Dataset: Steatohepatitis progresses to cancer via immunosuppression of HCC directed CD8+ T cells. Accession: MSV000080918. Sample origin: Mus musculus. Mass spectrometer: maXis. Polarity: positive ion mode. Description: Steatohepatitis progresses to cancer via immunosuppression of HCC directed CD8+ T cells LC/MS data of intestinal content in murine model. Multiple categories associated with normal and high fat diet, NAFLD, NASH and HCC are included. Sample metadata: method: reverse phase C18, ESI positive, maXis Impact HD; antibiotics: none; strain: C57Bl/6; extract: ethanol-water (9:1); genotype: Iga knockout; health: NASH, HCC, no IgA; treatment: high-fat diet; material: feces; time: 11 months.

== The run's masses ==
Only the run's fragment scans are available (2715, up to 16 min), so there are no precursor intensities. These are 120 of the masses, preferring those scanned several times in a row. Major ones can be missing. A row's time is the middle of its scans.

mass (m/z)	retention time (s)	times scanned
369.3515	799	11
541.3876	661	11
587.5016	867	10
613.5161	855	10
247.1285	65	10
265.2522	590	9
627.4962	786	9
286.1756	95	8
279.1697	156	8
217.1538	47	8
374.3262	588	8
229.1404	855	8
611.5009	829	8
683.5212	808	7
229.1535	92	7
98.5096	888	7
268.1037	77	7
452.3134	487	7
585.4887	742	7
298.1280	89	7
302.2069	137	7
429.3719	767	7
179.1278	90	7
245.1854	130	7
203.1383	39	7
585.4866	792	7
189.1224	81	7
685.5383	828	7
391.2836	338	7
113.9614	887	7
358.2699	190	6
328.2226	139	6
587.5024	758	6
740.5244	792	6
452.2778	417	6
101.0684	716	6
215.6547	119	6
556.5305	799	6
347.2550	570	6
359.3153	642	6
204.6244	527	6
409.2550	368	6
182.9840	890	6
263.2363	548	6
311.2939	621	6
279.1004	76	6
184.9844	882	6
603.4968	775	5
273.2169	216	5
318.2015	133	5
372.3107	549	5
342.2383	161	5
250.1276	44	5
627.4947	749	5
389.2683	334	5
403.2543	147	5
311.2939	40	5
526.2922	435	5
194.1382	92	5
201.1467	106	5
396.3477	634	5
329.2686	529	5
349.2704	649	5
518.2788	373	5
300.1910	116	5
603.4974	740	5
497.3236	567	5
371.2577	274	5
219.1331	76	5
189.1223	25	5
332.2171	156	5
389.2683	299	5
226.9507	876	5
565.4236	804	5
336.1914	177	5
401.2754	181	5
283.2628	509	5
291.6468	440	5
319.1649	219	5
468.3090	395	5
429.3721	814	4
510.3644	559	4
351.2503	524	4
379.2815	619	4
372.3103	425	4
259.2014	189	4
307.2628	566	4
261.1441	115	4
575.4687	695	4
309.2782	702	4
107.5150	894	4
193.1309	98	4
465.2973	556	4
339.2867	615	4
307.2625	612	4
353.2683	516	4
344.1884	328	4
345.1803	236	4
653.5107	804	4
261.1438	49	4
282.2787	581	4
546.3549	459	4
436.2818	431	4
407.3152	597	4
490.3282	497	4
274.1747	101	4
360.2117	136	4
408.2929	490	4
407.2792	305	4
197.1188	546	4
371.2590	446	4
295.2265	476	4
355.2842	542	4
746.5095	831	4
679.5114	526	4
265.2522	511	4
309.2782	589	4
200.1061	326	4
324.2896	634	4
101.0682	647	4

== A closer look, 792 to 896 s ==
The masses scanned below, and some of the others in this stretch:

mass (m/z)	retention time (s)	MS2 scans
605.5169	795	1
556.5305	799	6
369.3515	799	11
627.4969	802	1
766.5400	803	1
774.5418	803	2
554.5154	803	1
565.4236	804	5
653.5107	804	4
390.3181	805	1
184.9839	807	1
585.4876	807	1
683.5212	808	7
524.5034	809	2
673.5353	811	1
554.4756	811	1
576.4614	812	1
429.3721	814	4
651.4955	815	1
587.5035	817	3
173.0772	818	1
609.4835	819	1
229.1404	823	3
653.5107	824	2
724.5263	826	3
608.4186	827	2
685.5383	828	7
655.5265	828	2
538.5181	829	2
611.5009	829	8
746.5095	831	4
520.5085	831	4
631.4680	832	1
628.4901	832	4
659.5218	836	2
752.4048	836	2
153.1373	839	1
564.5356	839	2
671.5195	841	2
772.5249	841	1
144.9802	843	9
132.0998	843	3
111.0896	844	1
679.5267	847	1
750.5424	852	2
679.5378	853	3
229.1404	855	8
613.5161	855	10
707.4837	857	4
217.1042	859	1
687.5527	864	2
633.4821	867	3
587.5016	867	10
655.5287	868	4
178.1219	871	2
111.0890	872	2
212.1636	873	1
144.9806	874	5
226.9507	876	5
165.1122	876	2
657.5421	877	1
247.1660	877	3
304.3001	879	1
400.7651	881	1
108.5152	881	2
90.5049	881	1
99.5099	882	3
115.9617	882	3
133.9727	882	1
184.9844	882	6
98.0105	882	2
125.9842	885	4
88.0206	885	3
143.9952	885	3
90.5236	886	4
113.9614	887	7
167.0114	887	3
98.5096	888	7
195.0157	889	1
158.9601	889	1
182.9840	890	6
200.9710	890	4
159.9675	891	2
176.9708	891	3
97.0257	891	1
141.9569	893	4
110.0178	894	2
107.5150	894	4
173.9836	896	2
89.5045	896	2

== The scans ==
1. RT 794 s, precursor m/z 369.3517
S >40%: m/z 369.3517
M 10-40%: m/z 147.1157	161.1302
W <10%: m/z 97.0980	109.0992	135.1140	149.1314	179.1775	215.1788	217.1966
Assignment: The ion is C27H45+.

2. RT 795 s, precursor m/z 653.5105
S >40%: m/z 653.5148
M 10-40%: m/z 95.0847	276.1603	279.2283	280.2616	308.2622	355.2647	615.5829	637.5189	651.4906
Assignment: Small ions: 95.0847 C7H11+.

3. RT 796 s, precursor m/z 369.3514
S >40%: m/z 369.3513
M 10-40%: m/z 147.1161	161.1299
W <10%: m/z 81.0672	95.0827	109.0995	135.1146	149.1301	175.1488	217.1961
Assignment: The ion is C27H45+. This scan alone may not settle the call.

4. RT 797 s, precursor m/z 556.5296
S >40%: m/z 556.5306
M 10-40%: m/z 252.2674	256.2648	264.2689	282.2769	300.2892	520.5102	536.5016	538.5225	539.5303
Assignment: A weak lead: Cer 34:0;O3, C34H69NO4, [M+H]+.

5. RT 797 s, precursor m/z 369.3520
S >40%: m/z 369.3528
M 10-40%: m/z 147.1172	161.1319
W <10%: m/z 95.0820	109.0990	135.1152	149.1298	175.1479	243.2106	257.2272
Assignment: Small ions: 161.1319 C12H17+, 135.1152 C10H15+.

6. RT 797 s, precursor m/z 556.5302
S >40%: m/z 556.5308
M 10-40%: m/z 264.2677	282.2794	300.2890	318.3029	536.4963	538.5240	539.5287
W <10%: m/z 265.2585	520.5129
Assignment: The ion is C34H70NO4+. This scan alone may not settle the call.

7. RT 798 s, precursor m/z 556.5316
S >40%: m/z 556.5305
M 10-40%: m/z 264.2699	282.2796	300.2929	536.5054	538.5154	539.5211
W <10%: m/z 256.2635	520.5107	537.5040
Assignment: The ion is C34H70NO4+. This scan alone may not settle the call.

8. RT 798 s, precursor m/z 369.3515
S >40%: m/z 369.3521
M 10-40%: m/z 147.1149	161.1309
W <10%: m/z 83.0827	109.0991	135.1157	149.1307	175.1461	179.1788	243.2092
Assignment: The ion is C27H45+. This scan alone may not settle the call.

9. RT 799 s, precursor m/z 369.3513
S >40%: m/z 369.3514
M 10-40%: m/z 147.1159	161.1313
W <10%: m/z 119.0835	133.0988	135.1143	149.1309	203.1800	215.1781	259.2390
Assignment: The ion is C27H45+. This scan alone may not settle the call.

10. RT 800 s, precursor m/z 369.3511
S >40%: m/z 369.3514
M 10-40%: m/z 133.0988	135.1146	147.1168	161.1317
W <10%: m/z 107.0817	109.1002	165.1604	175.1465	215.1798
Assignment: The ion is C27H45+. This scan alone may not settle the call.

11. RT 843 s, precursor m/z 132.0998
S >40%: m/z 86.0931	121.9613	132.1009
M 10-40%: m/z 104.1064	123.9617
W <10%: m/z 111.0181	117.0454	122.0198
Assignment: Mass differences fit CH2O2 to 86.0931. Small ions: 104.1064 C5H14NO+.

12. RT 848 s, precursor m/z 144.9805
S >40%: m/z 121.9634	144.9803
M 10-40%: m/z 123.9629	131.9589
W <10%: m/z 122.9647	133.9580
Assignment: Reads as inorganic or metal-containing ion. Confidence 0.80.

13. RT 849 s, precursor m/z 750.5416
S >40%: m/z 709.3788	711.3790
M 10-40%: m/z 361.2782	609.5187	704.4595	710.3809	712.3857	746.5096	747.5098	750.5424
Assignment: The ion is C43H77NO7P+. Much of the strong signal is not assigned to this ion.

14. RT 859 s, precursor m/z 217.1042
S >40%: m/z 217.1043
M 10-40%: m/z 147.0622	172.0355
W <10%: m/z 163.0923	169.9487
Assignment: Reads as inorganic or metal-containing ion. This scan alone may not settle the call. Confidence 0.76.

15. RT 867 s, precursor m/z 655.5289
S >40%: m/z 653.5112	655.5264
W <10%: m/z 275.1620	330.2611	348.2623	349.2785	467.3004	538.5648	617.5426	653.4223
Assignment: Best ion formula, uncertain: C40H72NaO5+. This scan alone may not settle the call.

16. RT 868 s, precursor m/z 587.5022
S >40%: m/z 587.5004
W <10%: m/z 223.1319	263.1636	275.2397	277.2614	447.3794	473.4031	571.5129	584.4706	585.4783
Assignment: Best ion formula, uncertain: C38H67O4+. This scan alone may not settle the call.

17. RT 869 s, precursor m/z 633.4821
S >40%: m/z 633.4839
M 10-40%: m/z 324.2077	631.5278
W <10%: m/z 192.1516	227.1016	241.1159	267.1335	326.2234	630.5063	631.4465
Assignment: Unassigned.

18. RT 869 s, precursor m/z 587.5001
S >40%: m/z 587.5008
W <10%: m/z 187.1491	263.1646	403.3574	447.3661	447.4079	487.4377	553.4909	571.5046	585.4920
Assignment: Best ion formula, uncertain: C38H67O4+. This scan alone may not settle the call.

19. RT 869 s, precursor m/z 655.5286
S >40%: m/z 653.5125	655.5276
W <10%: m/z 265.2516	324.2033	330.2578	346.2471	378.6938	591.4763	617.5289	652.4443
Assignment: Best ion formula, uncertain: C40H72NaO5+. This scan alone may not settle the call.

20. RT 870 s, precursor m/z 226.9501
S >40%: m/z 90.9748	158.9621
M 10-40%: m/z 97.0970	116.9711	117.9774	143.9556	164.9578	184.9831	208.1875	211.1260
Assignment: Reads as salt cluster ion. Confidence 0.65.

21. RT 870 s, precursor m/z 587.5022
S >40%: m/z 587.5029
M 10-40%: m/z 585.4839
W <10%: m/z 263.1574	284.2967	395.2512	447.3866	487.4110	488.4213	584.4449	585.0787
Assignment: Best ion formula, uncertain: C38H67O4+. This scan alone may not settle the call.

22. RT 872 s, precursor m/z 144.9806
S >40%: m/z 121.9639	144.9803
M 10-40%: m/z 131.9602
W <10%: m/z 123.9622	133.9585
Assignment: Reads as inorganic or metal-containing ion. Confidence 0.80.

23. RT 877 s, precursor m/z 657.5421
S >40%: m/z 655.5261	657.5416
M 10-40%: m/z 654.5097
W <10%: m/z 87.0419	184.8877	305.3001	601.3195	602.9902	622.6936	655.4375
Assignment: Reads as inorganic or metal-containing ion. Confidence 0.80.

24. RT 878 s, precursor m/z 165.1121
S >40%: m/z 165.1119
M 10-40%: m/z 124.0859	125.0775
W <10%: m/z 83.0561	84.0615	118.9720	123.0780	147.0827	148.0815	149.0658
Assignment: Best ion formula, uncertain: C7H17O4+. This scan alone may not settle the call.

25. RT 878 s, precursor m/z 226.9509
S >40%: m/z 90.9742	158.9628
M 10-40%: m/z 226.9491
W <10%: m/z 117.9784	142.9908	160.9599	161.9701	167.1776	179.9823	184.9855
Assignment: Reads as salt cluster ion. Confidence 0.80.

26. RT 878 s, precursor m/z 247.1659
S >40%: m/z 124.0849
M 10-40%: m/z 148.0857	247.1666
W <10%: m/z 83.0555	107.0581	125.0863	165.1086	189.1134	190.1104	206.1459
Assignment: Best ion formula, uncertain: C12H19N6+. This scan alone may not settle the call. Much of the strong signal is not assigned to this ion.

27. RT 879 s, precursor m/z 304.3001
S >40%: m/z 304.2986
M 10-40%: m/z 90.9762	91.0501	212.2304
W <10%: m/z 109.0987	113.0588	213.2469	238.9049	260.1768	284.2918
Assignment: Best ion formula, uncertain: C21H38N+.

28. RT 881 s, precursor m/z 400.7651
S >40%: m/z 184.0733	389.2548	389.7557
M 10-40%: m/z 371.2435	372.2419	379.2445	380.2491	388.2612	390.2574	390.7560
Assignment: Unknown.

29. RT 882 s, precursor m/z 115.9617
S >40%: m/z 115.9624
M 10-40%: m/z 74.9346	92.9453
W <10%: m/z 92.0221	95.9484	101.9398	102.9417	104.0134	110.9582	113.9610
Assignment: Reads as inorganic or metal-containing ion. This scan alone may not settle the call. Confidence 0.76.

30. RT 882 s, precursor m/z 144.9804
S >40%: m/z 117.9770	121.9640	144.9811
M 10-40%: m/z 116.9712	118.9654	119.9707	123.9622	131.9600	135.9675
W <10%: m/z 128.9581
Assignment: Reads as inorganic or metal-containing ion. Confidence 0.80.

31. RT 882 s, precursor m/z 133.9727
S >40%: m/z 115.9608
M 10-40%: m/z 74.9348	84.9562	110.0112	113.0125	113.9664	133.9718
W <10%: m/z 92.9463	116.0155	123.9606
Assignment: Likely formula C3H3NOS2 ([M+H]+, ion C3H4NOS2+). This scan alone may not settle the call. Confidence 0.87.
Fragment ions:
  92.9463: CHOS2+ (loss of C2H3N)
  115.9608: C3H2NS2+ (loss of H2O)
  133.9718: C3H4NOS2+ precursor

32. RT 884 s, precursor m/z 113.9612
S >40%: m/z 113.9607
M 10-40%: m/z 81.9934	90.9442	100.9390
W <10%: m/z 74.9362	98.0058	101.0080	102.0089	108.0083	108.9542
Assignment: Reads as inorganic or metal-containing ion. This scan alone may not settle the call. Confidence 0.55.

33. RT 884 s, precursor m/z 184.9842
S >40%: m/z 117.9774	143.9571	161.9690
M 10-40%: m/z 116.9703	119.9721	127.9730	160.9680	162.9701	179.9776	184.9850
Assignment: Reads as inorganic or metal-containing ion. Confidence 0.80.

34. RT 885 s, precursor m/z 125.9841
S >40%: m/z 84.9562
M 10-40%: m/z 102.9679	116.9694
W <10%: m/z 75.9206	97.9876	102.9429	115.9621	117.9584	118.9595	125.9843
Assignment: Reads as inorganic or metal-containing ion. Confidence 0.80.

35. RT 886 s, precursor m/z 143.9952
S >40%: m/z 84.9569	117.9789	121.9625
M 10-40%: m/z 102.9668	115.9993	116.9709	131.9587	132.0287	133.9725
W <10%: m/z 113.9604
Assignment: Reads as inorganic or metal-containing ion. Confidence 0.80.

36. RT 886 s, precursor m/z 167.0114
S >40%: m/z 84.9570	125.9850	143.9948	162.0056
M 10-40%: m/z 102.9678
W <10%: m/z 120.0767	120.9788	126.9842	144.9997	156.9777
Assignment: Reads as inorganic or metal-containing ion. Confidence 0.80.

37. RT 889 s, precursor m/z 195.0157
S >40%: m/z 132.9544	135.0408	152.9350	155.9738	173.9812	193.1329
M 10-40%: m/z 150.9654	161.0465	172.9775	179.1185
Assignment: Reads as inorganic or metal-containing ion. Confidence 0.65.

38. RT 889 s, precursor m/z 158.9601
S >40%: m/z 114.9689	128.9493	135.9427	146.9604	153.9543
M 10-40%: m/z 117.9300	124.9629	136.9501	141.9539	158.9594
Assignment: Reads as inorganic or metal-containing ion. Confidence 0.80.

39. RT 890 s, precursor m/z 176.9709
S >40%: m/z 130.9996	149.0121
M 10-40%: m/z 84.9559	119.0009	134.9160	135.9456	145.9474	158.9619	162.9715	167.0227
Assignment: Best ion formula, uncertain: CH7O6P2+. Much of the strong signal is not assigned to this ion.

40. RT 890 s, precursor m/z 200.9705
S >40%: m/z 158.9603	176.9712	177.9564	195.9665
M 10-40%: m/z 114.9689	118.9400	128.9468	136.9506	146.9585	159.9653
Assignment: Reads as inorganic or metal-containing ion. Confidence 0.80.

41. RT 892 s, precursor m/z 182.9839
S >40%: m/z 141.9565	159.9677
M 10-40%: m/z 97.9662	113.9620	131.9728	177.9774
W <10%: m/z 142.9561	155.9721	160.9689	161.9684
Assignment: Reads as inorganic or metal-containing ion. Confidence 0.80.

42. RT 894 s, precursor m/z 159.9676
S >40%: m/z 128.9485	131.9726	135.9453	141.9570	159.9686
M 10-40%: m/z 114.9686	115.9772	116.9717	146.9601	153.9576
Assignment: Reads as inorganic or metal-containing ion. Confidence 0.80.

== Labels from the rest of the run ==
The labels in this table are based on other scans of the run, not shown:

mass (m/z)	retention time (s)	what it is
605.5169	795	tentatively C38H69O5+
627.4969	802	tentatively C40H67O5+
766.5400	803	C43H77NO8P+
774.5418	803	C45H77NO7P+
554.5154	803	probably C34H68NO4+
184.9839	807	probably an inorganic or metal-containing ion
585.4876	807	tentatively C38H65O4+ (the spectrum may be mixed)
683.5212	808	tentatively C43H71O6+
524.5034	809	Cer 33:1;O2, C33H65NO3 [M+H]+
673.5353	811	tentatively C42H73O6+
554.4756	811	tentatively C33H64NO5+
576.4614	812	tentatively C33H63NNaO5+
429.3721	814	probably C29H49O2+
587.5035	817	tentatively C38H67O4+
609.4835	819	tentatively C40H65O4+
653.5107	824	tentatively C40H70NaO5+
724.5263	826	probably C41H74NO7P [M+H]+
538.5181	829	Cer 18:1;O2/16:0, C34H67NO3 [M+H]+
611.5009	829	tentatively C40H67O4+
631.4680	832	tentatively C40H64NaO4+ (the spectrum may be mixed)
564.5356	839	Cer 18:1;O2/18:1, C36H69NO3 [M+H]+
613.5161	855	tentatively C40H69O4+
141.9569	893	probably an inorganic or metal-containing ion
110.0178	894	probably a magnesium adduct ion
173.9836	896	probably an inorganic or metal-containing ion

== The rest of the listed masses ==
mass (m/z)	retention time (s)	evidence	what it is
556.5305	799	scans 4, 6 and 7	tentatively Cer 34:0;O3, C34H69NO4 [M+H]+
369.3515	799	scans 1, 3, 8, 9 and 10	probably C27H45+
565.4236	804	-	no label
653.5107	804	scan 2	no label
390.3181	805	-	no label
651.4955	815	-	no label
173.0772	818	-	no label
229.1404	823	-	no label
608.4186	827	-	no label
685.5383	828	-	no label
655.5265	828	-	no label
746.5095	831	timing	probably [M+Na]+ of the molecule that gives 724.5263 (C41H74NO7P)
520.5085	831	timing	probably [M+H-H2O]+ of the molecule that gives 538.5181 (Cer 18:1;O2/16:0)
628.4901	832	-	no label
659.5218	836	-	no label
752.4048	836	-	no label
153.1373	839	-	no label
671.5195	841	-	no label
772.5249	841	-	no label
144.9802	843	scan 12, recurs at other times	probably an inorganic or metal-containing ion (perhaps background, or a peak's tail)
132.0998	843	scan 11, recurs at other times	no label (perhaps background, or a peak's tail)
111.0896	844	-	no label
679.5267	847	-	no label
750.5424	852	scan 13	probably C43H77NO7P+ (the spectrum may be mixed)
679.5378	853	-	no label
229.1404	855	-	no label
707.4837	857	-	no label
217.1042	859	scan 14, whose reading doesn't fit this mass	no label
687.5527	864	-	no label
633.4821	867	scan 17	no label
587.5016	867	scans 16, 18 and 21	tentatively C38H67O4+
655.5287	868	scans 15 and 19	tentatively C40H72NaO5+
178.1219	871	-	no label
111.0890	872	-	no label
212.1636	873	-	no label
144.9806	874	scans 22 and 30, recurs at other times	probably an inorganic or metal-containing ion (perhaps background, or a peak's tail)
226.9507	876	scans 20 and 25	probably a salt cluster ion
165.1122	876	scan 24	tentatively C7H17O4+
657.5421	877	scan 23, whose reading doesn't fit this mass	no label
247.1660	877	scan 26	tentatively C12H19N6+ (the spectrum may be mixed)
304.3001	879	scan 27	tentatively C21H38N+
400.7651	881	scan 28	no label
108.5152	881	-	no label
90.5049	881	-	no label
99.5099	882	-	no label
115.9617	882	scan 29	probably an inorganic or metal-containing ion
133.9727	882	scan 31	probably C3H3NOS2 [M+H]+
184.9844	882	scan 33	probably an inorganic or metal-containing ion
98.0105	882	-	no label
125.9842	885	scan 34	probably an inorganic or metal-containing ion
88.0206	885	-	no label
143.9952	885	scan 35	probably an inorganic or metal-containing ion
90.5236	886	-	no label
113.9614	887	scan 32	probably an inorganic or metal-containing ion
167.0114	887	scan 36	probably an inorganic or metal-containing ion
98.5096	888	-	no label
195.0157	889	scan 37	probably an inorganic or metal-containing ion
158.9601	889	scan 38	probably an inorganic or metal-containing ion
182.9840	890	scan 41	probably an inorganic or metal-containing ion
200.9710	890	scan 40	probably an inorganic or metal-containing ion
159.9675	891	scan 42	probably an inorganic or metal-containing ion
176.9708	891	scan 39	tentatively CH7O6P2+ (the spectrum may be mixed)
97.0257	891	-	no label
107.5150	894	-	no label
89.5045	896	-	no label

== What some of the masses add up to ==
- At 826 s, 2 masses probably come from one molecule, C41H74NO7P: 724.5263 [M+H]+ and 746.5095 [M+Na]+.
- At 829 s, 2 masses probably come from one molecule, Cer 18:1;O2/16:0 (C34H67NO3): 538.5181 [M+H]+ and 520.5085 [M+H-H2O]+.